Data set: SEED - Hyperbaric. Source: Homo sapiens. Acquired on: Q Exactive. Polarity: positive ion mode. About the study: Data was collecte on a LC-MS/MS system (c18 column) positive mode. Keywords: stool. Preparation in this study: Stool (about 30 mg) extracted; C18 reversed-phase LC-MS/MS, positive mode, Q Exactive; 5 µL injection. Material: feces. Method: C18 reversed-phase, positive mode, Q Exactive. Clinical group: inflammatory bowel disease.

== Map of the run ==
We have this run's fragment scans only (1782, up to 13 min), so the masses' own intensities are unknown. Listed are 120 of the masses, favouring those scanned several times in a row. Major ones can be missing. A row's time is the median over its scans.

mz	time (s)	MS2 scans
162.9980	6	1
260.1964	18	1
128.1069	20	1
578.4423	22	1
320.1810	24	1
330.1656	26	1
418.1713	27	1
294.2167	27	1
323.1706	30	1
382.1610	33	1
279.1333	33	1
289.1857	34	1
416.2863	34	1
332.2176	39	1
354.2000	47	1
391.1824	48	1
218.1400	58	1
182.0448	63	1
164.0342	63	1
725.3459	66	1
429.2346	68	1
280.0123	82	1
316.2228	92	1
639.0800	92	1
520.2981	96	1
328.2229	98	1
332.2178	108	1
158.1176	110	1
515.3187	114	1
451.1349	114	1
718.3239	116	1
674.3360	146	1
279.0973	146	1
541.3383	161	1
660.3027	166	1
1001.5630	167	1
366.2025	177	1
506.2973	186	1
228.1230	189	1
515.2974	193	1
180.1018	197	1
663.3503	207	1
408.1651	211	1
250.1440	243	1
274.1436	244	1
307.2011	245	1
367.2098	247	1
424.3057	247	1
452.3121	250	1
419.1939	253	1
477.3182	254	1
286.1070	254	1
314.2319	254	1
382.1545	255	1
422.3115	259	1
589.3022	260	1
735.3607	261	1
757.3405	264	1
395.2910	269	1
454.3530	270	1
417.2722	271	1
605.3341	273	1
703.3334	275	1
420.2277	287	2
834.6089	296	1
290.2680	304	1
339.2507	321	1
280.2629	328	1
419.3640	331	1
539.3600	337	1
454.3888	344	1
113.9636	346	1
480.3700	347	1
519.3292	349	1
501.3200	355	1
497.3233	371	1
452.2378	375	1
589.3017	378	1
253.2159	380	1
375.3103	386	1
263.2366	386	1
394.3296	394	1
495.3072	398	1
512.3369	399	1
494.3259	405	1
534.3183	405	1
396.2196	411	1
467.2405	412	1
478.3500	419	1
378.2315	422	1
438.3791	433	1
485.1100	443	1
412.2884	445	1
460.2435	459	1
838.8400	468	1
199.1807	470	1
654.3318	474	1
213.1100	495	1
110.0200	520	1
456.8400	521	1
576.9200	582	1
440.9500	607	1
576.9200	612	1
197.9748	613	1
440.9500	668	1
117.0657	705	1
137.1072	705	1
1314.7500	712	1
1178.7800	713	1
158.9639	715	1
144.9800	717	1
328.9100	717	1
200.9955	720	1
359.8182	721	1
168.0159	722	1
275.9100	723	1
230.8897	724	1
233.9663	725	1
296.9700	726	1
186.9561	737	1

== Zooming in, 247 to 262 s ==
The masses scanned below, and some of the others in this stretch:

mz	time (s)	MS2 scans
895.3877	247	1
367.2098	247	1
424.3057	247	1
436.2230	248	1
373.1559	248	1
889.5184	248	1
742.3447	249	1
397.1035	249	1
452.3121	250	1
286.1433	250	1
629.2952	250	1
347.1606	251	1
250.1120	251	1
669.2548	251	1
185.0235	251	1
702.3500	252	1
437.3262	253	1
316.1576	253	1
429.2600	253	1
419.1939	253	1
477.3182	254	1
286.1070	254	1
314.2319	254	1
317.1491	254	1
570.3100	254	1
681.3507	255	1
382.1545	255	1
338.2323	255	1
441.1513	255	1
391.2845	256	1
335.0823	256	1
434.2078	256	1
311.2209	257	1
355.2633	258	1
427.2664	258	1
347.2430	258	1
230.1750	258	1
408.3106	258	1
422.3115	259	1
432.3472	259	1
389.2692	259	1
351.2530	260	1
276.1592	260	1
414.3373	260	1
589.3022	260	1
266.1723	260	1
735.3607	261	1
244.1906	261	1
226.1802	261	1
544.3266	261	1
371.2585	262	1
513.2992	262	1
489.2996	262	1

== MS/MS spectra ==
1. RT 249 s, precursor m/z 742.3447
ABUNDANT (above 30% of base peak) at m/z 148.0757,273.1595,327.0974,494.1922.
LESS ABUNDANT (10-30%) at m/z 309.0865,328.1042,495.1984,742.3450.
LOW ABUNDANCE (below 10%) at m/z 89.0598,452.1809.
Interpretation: Low-mass fragments fit 89.0598 C4H9O2+. Formula: undetermined. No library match.

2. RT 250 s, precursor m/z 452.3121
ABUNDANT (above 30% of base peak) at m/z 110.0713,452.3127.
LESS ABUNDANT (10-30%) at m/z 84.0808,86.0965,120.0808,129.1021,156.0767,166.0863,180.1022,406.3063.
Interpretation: Ion formula probably C24H42N3O5+.
Chance of each structure for C24H41N3O5 [M+H]+: O=C(O)CCCCCCCCCCCCCCCCC(=O)NC(Cc1cnc[nH]1)C(=O)O (in silico) (21%) | none of these (79%)
Fragment ions: 452.3127 = C24H42N3O5+ (precursor) | 406.3063 = C23H40N3O3+ | 180.1022 = C10H14NO2+ | 166.0863 = C9H12NO2+ | 156.0767 = C6H10N3O2+ | 129.1021 = C6H13N2O+ | 120.0808 = C8H10N+ | 110.0713 = C5H8N3+ | 86.0965 = C5H12N+ | 84.0808 = C5H10N+

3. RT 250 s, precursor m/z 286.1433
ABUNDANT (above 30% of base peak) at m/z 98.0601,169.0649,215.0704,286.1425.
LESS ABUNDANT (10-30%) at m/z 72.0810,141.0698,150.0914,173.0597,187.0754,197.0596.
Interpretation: C17H20NO3+; most likely C17H19NO3 as [M+H]+. No structure assigned.
Chance of each structure for C17H19NO3 [M+H]+: O=C(C=CC=CC=Cc1ccc(O)c(O)c1)N1CCCC1 (in silico) (17%) | none of these (83%)
Fragment ions: 286.1425 = C17H20NO3+ (precursor) | 215.0704 = C13H11O3+ | 197.0596 = C13H9O2+ | 187.0754 = C12H11O2+ | 173.0597 = C11H9O2+ | 169.0649 = C12H9O+ | 150.0914 = C9H12NO+ | 141.0698 = C11H9+ | 98.0601 = C5H8NO+ | 72.0810 = C4H10N+

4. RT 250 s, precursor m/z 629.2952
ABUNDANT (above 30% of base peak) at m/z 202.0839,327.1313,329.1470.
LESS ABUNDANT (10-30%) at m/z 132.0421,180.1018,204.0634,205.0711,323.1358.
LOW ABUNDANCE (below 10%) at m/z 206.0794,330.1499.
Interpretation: C33H42N4NaO7+; most likely C33H42N4O7 as [M+Na]+. No structure assigned. Likely class: Tetrapyrroles and derivatives. Another ion of the same compound would help confirm this.
Fragment ions: 206.0794 = C9H13NNaO3+ | 204.0634 = C9H11NNaO3+ | 202.0839 = C10H13NNaO2+ | 180.1018 = C10H14NO2+ | 132.0421 = C6H7NNaO+

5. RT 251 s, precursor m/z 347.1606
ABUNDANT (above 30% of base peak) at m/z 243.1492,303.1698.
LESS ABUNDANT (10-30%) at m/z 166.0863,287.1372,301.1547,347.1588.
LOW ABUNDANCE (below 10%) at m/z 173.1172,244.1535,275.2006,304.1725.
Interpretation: C18H23N2O5+; most likely C18H22N2O5 as [M+H]+. No structure assigned.
Fragment ions: 347.1588 = C18H23N2O5+ (precursor) | 303.1698 = C17H23N2O3+ | 301.1547 = C17H21N2O3+ | 243.1492 = C15H19N2O+ | 173.1172 = C9H17O3+ | 166.0863 = C9H12NO2+

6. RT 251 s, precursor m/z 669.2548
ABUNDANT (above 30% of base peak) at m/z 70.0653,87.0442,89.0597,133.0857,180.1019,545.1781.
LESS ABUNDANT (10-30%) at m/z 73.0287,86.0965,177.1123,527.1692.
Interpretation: Low-mass fragments fit 89.0597 C4H9O2+, 87.0442 C4H7O2+, 86.0965 C5H12N+, 73.0287 C3H5O2+, 70.0653 C4H8N+. Formula: undetermined. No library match.

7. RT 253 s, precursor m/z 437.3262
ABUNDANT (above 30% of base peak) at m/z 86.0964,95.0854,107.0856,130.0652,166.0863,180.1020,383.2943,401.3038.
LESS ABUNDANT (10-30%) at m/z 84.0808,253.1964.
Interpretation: Losses from the precursor: 3 H2O to 383.2943. Low-mass fragments fit 130.0652 C9H8N+, 107.0856 C8H11+, 95.0854 C7H11+, 86.0964 C5H12N+, 84.0808 C5H10N+. Formula: undetermined. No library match.

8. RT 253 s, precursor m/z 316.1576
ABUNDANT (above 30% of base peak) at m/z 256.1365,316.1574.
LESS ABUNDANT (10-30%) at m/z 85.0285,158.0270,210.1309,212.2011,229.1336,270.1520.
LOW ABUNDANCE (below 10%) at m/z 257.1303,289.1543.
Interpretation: Losses from the precursor: CH2O2 to 270.1520, C2H4O2 to 256.1365. Candidate ion formulas, none certain: C15H26NO4S+ 0.81. If right, neutral C15H25NO4S, [M+H]+. Under C15H26NO4S+: assigned ions: 270.1520 C14H24NO2S+, 256.1365 C13H22NO2S+, 212.2011 C13H26NO+, 210.1309 C12H20NS+, 158.0270 C6H8NO2S+, 85.0285 C4H5O2+. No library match.

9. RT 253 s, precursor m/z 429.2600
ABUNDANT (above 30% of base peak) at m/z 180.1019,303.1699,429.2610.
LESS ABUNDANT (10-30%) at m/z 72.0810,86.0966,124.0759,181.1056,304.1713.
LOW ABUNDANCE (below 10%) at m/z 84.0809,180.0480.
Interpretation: Low-mass fragments fit 124.0759 C7H10NO+, 86.0966 C5H12N+, 84.0809 C5H10N+, 72.0810 C4H10N+. Candidate ion formulas, none certain: C22H41N2O2S2+ 0.22. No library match.

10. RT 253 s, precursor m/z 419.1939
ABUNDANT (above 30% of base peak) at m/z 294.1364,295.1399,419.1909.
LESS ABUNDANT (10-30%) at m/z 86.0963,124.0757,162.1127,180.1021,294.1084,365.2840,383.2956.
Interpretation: Ion formula probably C23H28N2NaO4+. Another ion of the same compound would help confirm this.
Fragment ions: 419.1909 = C23H28N2NaO4+ (precursor) | 180.1021 = C10H14NO2+ | 162.1127 = C7H16NO3+ | 124.0757 = C7H10NO+ | 86.0963 = C5H12N+

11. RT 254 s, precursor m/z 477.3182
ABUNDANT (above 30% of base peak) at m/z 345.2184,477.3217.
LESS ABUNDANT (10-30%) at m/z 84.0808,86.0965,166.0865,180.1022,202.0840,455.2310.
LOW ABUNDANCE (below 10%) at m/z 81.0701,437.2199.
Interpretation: Low-mass fragments fit 86.0965 C5H12N+, 84.0808 C5H10N+, 81.0701 C6H9+. Formula: undetermined. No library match.

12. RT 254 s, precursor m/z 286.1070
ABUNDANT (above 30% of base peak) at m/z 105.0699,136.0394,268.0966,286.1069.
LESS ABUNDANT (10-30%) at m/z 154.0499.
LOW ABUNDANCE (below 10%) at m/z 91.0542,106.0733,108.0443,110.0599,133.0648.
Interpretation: [M+H]+ of C16H15NO4; best candidate, uncertain: 2-hydroxy-5-(3-phenylpropanoylamino)benzoic acid, O=C(CCc1ccccc1)Nc1ccc(O)c(C(=O)O)c1. Likely class: Benzene and substituted derivatives.
Chance of each structure for C16H15NO4 [M+H]+: 2-hydroxy-5-(3-phenylpropanoylamino)benzoic acid, O=C(CCc1ccccc1)Nc1ccc(O)c(C(=O)O)c1 (68%) | none of these (32%)
Fragment ions: 286.1069 = C16H16NO4+ (precursor) | 268.0966 = C16H14NO3+ | 154.0499 = C7H8NO3+ | 136.0394 = C7H6NO2+ | 133.0648 = C9H9O+ | 108.0443 = C6H6NO+ | 105.0699 = C8H9+ | 91.0542 = C7H7+

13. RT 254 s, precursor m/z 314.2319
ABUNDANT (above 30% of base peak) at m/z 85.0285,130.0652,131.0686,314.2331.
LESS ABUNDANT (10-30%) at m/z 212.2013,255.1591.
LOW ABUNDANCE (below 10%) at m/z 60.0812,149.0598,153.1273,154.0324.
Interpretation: Level 3: CAR 10:1 | C17H31NO4 | [M+H]+.
Fragment ions: 314.2331 = C17H32NO4+ (precursor) | 255.1591 = C14H23O4+ | 212.2013 = C13H26NO+ | 153.1273 = C10H17O+ | 149.0598 = C9H9O2+ | 130.0652 = C9H8N+ | 85.0285 = C4H5O2+ | 60.0812 = C3H10N+

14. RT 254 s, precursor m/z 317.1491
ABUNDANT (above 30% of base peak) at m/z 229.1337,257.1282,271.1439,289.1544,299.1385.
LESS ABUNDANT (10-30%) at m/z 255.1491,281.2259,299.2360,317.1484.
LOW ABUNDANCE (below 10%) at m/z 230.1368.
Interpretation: C17H21N2O4+; most likely C17H20N2O4 as [M+H]+. No structure assigned.
Chance of each structure for C17H20N2O4 [M+H]+: CCC1=C(C)C(=O)NC1=Cc1[nH]c(C=O)c(CCC(=O)O)c1C (in silico) (11%) | CCC1=C(C)C(=Cc2[nH]c(C=O)c(CCC(=O)O)c2C)NC1=O (in silico) (5%) | none of these (84%)
Fragment ions: 317.1484 = C17H21N2O4+ (precursor) | 299.1385 = C17H19N2O3+ | 289.1544 = C16H21N2O3+ | 271.1439 = C16H19N2O2+ | 257.1282 = C15H17N2O2+ | 255.1491 = C16H19N2O+ | 229.1337 = C14H17N2O+

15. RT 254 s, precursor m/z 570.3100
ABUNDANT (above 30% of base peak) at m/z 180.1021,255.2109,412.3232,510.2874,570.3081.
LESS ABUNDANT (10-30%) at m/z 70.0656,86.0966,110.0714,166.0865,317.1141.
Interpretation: C29H48NO8S+; most likely C29H47NO8S as [M+H]+. No structure assigned. Likely class: Steroids and steroid derivatives. This scan alone may not settle the call.
Fragment ions: 570.3081 = C29H48NO8S+ (precursor) | 510.2874 = C27H44NO6S+ | 255.2109 = C19H27+ | 180.1021 = C10H14NO2+ | 166.0865 = C9H12NO2+ | 86.0966 = C5H12N+ | 70.0656 = C4H8N+

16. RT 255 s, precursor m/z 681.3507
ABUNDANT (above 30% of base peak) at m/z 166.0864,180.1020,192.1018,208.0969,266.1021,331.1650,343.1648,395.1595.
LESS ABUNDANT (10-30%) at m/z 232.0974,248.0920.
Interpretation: Formula: undetermined. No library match.

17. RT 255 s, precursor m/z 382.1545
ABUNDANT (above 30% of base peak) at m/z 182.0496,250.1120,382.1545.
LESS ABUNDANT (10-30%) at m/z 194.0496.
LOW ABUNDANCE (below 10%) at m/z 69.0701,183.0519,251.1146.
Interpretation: Likely CSc1nc(NCC=C(C)C)c2ncn(C3OC(CO)C(O)C3O)c2n1 (C16H23N5O4S, [M+H]+). Likely class: Purine nucleosides.
Chance of each structure for C16H23N5O4S [M+H]+: CSc1nc(NCC=C(C)C)c2ncn(C3OC(CO)C(O)C3O)c2n1 (77%) | none of these (23%)
Fragment ions: 382.1545 = C16H24N5O4S+ (precursor) | 250.1120 = C11H16N5S+ (piece *n1cnc2c(NCC=C(C)C)nc(SC)nc21) | 194.0496 = C7H8N5S+ | 182.0496 = C6H8N5S+

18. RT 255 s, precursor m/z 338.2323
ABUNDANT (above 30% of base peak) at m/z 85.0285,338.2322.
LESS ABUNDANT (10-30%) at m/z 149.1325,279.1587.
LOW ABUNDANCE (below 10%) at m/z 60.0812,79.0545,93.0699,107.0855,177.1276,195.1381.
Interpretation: Level 3: CAR 12:3 | C19H31NO4 | [M+H]+.
Fragment ions: 338.2322 = C19H32NO4+ (precursor) | 279.1587 = C16H23O4+ | 149.1325 = C11H17+ | 93.0699 = C7H9+ | 85.0285 = C4H5O2+ | 79.0545 = C6H7+ | 60.0812 = C3H10N+

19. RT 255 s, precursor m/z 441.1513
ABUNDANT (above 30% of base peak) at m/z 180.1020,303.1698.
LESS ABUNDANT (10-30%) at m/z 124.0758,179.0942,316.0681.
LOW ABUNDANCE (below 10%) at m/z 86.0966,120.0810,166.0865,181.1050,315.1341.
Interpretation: Low-mass fragments fit 124.0758 C7H10NO+, 120.0810 C8H10N+, 86.0966 C5H12N+. Candidate ion formulas, none certain: C20H29N2O5S2+ 0.09. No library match.

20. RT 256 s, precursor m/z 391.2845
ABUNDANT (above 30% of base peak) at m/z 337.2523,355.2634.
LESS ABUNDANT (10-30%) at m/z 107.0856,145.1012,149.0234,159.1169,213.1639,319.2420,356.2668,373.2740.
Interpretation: Ion formula C24H39O4+; adduct and structure open. Likely class: Steroids and steroid derivatives.
Fragment ions: 373.2740 = C24H37O3+ | 355.2634 = C24H35O2+ | 337.2523 = C24H33O+ | 319.2420 = C24H31+ | 213.1639 = C16H21+ | 159.1169 = C12H15+ | 149.0234 = C8H5O3+ | 145.1012 = C11H13+ | 107.0856 = C8H11+

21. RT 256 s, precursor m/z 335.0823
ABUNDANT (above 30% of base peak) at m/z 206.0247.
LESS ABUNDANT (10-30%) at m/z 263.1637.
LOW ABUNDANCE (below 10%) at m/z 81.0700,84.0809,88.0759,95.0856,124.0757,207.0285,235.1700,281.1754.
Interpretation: Low-mass fragments fit 124.0757 C7H10NO+, 84.0809 C5H10N+. Formula: undetermined. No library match.

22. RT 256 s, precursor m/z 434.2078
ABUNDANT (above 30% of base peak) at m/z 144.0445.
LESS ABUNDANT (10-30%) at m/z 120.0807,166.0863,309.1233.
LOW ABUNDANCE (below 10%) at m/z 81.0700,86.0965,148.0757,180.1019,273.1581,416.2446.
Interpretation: Low-mass fragments fit 120.0807 C8H10N+, 86.0965 C5H12N+, 81.0700 C6H9+. Candidate ion formulas, none certain: C25H28N3O4+ 0.48. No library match.

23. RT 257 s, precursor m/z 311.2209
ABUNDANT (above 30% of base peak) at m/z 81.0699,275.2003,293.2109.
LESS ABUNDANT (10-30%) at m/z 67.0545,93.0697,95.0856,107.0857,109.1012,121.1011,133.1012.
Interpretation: Ion formula C18H31O4+; adduct and structure open.
Fragment ions: 293.2109 = C18H29O3+ | 275.2003 = C18H27O2+ | 133.1012 = C10H13+ | 121.1011 = C9H13+ | 109.1012 = C8H13+ | 107.0857 = C8H11+ | 95.0856 = C7H11+ | 93.0697 = C7H9+ | 81.0699 = C6H9+ | 67.0545 = C5H7+

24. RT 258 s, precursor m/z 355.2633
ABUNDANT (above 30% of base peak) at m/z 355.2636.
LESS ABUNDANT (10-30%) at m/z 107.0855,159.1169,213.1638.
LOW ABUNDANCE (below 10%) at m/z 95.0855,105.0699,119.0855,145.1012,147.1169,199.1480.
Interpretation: Ion formula C24H35O2+; adduct and structure open.
Fragment ions: 355.2636 = C24H35O2+ (precursor) | 213.1638 = C16H21+ | 199.1480 = C15H19+ | 159.1169 = C12H15+ | 147.1169 = C11H15+ | 145.1012 = C11H13+ | 119.0855 = C9H11+ | 107.0855 = C8H11+ | 105.0699 = C8H9+ | 95.0855 = C7H11+

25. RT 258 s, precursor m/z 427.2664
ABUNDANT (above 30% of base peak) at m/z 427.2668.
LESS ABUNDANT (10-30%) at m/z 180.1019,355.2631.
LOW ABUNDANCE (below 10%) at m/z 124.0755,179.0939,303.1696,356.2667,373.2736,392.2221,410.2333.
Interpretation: Ion formula C21H40NaO7+; adduct and structure open. Another ion of the same compound would help confirm this.

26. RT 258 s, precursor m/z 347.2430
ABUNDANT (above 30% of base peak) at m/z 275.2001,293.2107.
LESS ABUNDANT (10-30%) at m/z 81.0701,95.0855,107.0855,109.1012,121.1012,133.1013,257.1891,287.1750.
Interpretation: Losses from the precursor: 3 H2O to 293.2107. Low-mass fragments fit 133.1013 C10H13+, 121.1012 C9H13+, 109.1012 C8H13+, 107.0855 C8H11+, 95.0855 C7H11+, 81.0701 C6H9+. Formula: undetermined. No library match.

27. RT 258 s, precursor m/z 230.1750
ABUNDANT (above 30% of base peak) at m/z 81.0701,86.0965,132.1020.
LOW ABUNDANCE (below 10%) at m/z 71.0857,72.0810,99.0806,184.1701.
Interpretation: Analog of Leu-C7:0 (CCCCCCC(=O)NC(CC(C)C)C(=O)O); mass difference -14.0157, -CH2. Ion C12H24NO3+, neutral C12H23NO3. Most simply one CH2 fewer (demethylated form or lower homolog), position undetermined.
Fragment ions: 184.1701 = C11H22NO+ | 132.1020 = C6H14NO2+ | 99.0806 = C6H11O+ | 86.0965 = C5H12N+ | 81.0701 = C6H9+ | 72.0810 = C4H10N+ | 71.0857 = C5H11+

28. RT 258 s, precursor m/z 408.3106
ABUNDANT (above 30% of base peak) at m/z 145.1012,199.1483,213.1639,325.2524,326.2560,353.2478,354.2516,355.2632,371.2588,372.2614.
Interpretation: C24H42NO4+; most likely C24H38O4 as [M+NH4]+. No structure assigned. Likely class: Steroids and steroid derivatives.
Fragment ions: 355.2632 = C24H35O2+ | 325.2524 = C23H33O+ | 213.1639 = C16H21+ | 199.1483 = C15H19+ | 145.1012 = C11H13+

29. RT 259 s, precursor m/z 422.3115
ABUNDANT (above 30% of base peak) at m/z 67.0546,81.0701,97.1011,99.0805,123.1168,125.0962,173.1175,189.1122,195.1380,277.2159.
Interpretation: Probably MG 18:1;O3, C21H40O7, as [M+NH4]+.
Fragment ions: 277.2159 = C18H29O2+ | 195.1380 = C12H19O2+ | 189.1122 = C9H17O4+ | 173.1175 = C9H17O3+ | 125.0962 = C8H13O+ | 123.1168 = C9H15+ | 99.0805 = C6H11O+ | 97.1011 = C7H13+ | 81.0701 = C6H9+ | 67.0546 = C5H7+

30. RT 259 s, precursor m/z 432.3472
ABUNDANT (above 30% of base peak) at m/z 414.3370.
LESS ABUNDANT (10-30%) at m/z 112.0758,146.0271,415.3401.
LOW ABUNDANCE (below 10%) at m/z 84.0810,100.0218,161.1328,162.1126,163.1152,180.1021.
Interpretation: Tentatively CC1CNC2C(C)C3C(CC4C5CCC6CC(O)CCC6(C)C5CCC43C)OC2(O)C1 or a related isomer (C27H45NO3, [M+H]+). Likely class: Steroids and steroid derivatives.
Chance of each structure for C27H45NO3 [M+H]+: CC1CNC2C(C)C3C(CC4C5CCC6CC(O)CCC6(C)C5CCC43C)OC2(O)C1 (35%) | CC1CNC2(CC1O)OC1CC3C4CCC5CC(O)CCC5(C)C4CCC3(C)C1C2C (6%) | Peimine, CC1CCC2N(C1)CC1C3CC4C(CC(O)C5CC(O)CCC54C)C3CCC1C2(C)O (3%) | none of these (56%)
Fragment ions: 414.3370 = C27H44NO2+ | 162.1126 = C7H16NO3+ | 112.0758 = C6H10NO+ | 84.0810 = C5H10N+

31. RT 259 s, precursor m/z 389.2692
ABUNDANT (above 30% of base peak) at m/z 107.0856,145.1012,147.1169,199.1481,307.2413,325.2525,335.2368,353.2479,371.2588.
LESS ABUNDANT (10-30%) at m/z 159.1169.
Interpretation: Ion formula C24H37O4+; adduct and structure open. Likely class: Steroids and steroid derivatives. This scan alone may not settle the call.
Fragment ions: 371.2588 = C24H35O3+ | 353.2479 = C24H33O2+ | 335.2368 = C24H31O+ | 325.2525 = C23H33O+ | 307.2413 = C23H31+ | 199.1481 = C15H19+ | 159.1169 = C12H15+ | 147.1169 = C11H15+ | 145.1012 = C11H13+ | 107.0856 = C8H11+

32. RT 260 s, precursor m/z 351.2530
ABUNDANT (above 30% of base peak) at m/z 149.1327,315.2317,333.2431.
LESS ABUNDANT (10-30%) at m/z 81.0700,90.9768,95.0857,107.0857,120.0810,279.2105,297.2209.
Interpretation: Formula only (level 4): ion C21H35O4+; adduct uncertain.
Fragment ions: 333.2431 = C21H33O3+ | 315.2317 = C21H31O2+ | 297.2209 = C21H29O+ | 279.2105 = C21H27+ | 149.1327 = C11H17+ | 107.0857 = C8H11+ | 95.0857 = C7H11+ | 81.0700 = C6H9+

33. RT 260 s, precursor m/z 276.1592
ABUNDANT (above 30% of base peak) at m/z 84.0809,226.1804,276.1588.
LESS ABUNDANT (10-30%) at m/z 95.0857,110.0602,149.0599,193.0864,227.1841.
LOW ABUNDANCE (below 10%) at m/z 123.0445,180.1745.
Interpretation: C16H22NO3+; most likely C16H21NO3 as [M+H]+. No structure assigned.
Chance of each structure for C16H21NO3 [M+H]+: O=C(CCCCc1ccc(O)c(O)c1)N1C=CCCC1 (in silico) (21%) | none of these (79%)
Fragment ions: 276.1588 = C16H22NO3+ (precursor) | 193.0864 = C11H13O3+ | 149.0599 = C9H9O2+ | 123.0445 = C7H7O2+ | 110.0602 = C6H8NO+ | 95.0857 = C7H11+ | 84.0809 = C5H10N+

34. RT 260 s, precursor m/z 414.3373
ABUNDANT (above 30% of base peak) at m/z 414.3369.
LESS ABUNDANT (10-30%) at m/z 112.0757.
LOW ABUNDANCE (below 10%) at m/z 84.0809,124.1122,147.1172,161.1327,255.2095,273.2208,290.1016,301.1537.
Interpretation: Elutes with scan 30, and the two masses fit one molecule, C27H45NO3, as [M+H]+ there and [M+H-H2O]+ here. That would make the ion C27H44NO2+.
Chance of each structure for C27H43NO2 [M+H]+: CC1C=CC2(NC1)OC1CC3C4CCC5CC(O)CCC5(C)C4CCC3(C)C1C2C (in silico) (11%) | CC1CNC2=C(C1)OC1CC3C4CCC5CC(O)CCC5(C)C4CCC3(C)C1C2C (6%) | CC1CN=C(C(C)C2CCC3C4CCC5CC(O)CCC5(C)C4CCC23C)C(=O)C1 (5%) | none of these (78%)
Fragment ions: 414.3369 = C27H44NO2+ (precursor) | 273.2208 = C19H29O+ | 255.2095 = C19H27+ | 161.1327 = C12H17+ | 147.1172 = C11H15+ | 124.1122 = C8H14N+ | 112.0757 = C6H10NO+ | 84.0809 = C5H10N+

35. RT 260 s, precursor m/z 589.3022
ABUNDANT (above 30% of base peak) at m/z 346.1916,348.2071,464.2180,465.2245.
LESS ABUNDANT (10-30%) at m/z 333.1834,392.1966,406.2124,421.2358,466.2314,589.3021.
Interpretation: C33H41N4O6+; most likely C33H40N4O6 as [M+H]+. No structure assigned. Likely class: Tetrapyrroles and derivatives.
Chance of each structure for C33H40N4O6 [M+H]+: CC=C1C(=CC2=NC(=Cc3[nH]c(CC4NC(=O)C(CC)=C4C)c(C)c3CCC(=O)O)C(CCC(=O)O)=C2C)NC(=O)C1C (in silico) (10%) | none of these (90%)
Fragment ions: 589.3021 = C33H41N4O6+ (precursor) | 466.2314 = C26H32N3O5+ | 465.2245 = C26H31N3O5+• | 464.2180 = C26H30N3O5+ | 406.2124 = C24H28N3O3+ | 392.1966 = C23H26N3O3+ | 348.2071 = C22H26N3O+ | 346.1916 = C22H24N3O+

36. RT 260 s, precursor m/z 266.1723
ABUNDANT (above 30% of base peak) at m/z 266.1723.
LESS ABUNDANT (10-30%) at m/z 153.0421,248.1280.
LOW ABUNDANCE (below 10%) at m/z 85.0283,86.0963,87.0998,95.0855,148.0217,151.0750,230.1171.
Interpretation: Ion formula C13H25NNaO3+; adduct and structure open. Another ion of the same compound would help confirm this.

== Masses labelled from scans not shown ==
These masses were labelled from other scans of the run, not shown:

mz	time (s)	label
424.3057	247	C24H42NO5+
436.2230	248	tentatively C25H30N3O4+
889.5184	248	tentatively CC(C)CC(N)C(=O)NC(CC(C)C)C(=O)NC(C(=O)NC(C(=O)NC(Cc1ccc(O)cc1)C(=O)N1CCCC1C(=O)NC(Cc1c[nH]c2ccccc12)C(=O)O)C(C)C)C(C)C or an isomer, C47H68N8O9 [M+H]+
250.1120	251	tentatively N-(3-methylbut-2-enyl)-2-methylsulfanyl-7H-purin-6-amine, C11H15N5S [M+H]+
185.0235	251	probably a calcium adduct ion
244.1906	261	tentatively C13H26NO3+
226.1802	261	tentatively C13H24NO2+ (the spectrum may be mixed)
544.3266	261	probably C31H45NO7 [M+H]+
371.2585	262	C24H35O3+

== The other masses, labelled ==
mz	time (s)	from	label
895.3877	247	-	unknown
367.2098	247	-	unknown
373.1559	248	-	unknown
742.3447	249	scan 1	unknown
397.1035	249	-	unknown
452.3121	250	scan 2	tentatively C24H42N3O5+
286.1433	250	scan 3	probably C17H19NO3 [M+H]+
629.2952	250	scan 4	probably C33H42N4O7 [M+Na]+
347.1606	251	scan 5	probably C18H22N2O5 [M+H]+
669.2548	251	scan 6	unknown
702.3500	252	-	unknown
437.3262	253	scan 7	unknown
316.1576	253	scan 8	unknown
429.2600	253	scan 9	unknown
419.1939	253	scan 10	tentatively C23H28N2NaO4+
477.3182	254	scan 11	unknown
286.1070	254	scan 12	tentatively 2-hydroxy-5-(3-phenylpropanoylamino)benzoic acid, C16H15NO4 [M+H]+
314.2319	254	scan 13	CAR 10:1, C17H31NO4 [M+H]+
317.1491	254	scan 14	probably C17H20N2O4 [M+H]+
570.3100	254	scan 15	probably C29H47NO8S [M+H]+
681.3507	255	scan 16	unknown
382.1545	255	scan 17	likely CSc1nc(NCC=C(C)C)c2ncn(C3OC(CO)C(O)C3O)c2n1, C16H23N5O4S [M+H]+
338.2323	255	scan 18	CAR 12:3, C19H31NO4 [M+H]+
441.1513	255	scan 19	unknown
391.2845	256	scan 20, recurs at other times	C24H39O4+ (perhaps background, or a peak's tail)
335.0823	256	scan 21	unknown
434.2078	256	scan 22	unknown
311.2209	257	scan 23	C18H31O4+
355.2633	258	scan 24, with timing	probably [M+H-2H2O]+ of the molecule that gives 408.3106 (C24H38O4)
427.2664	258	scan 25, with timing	probably [M+Na]+ of the molecule that gives 422.3115 (likely MG 18:1;O3)
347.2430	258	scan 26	unknown
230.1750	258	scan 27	C12H24NO3+
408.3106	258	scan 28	probably C24H38O4 [M+NH4]+
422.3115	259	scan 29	likely MG 18:1;O3, C21H40O7 [M+NH4]+
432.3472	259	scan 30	tentatively CC1CNC2C(C)C3C(CC4C5CCC6CC(O)CCC6(C)C5CCC43C)OC2(O)C1 or an isomer, C27H45NO3 [M+H]+
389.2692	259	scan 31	probably C24H37O4+
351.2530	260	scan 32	C21H35O4+
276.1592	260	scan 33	probably C16H21NO3 [M+H]+
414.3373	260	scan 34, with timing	probably [M+H-H2O]+ of the molecule that gives 432.3472 (C27H45NO3)
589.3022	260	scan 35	probably C33H40N4O6 [M+H]+
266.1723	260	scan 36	probably C13H25NNaO3+
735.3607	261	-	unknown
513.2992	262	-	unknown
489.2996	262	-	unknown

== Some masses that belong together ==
- At 258 s, 2 masses probably come from one molecule, C24H38O4: 408.3106 [M+NH4]+ and 355.2633 [M+H-2H2O]+.
- At 259 s, 2 masses probably come from one molecule, likely MG 18:1;O3 (C21H40O7): 422.3115 [M+NH4]+ and 427.2664 [M+Na]+.
- At 259 s, 2 masses probably come from one molecule, tentatively CC1CNC2C(C)C3C(CC4C5CCC6CC(O)CCC6(C)C5CCC43C)OC2(O)C1 or an isomer (C27H45NO3): 432.3472 [M+H]+ and 414.3373 [M+H-H2O]+.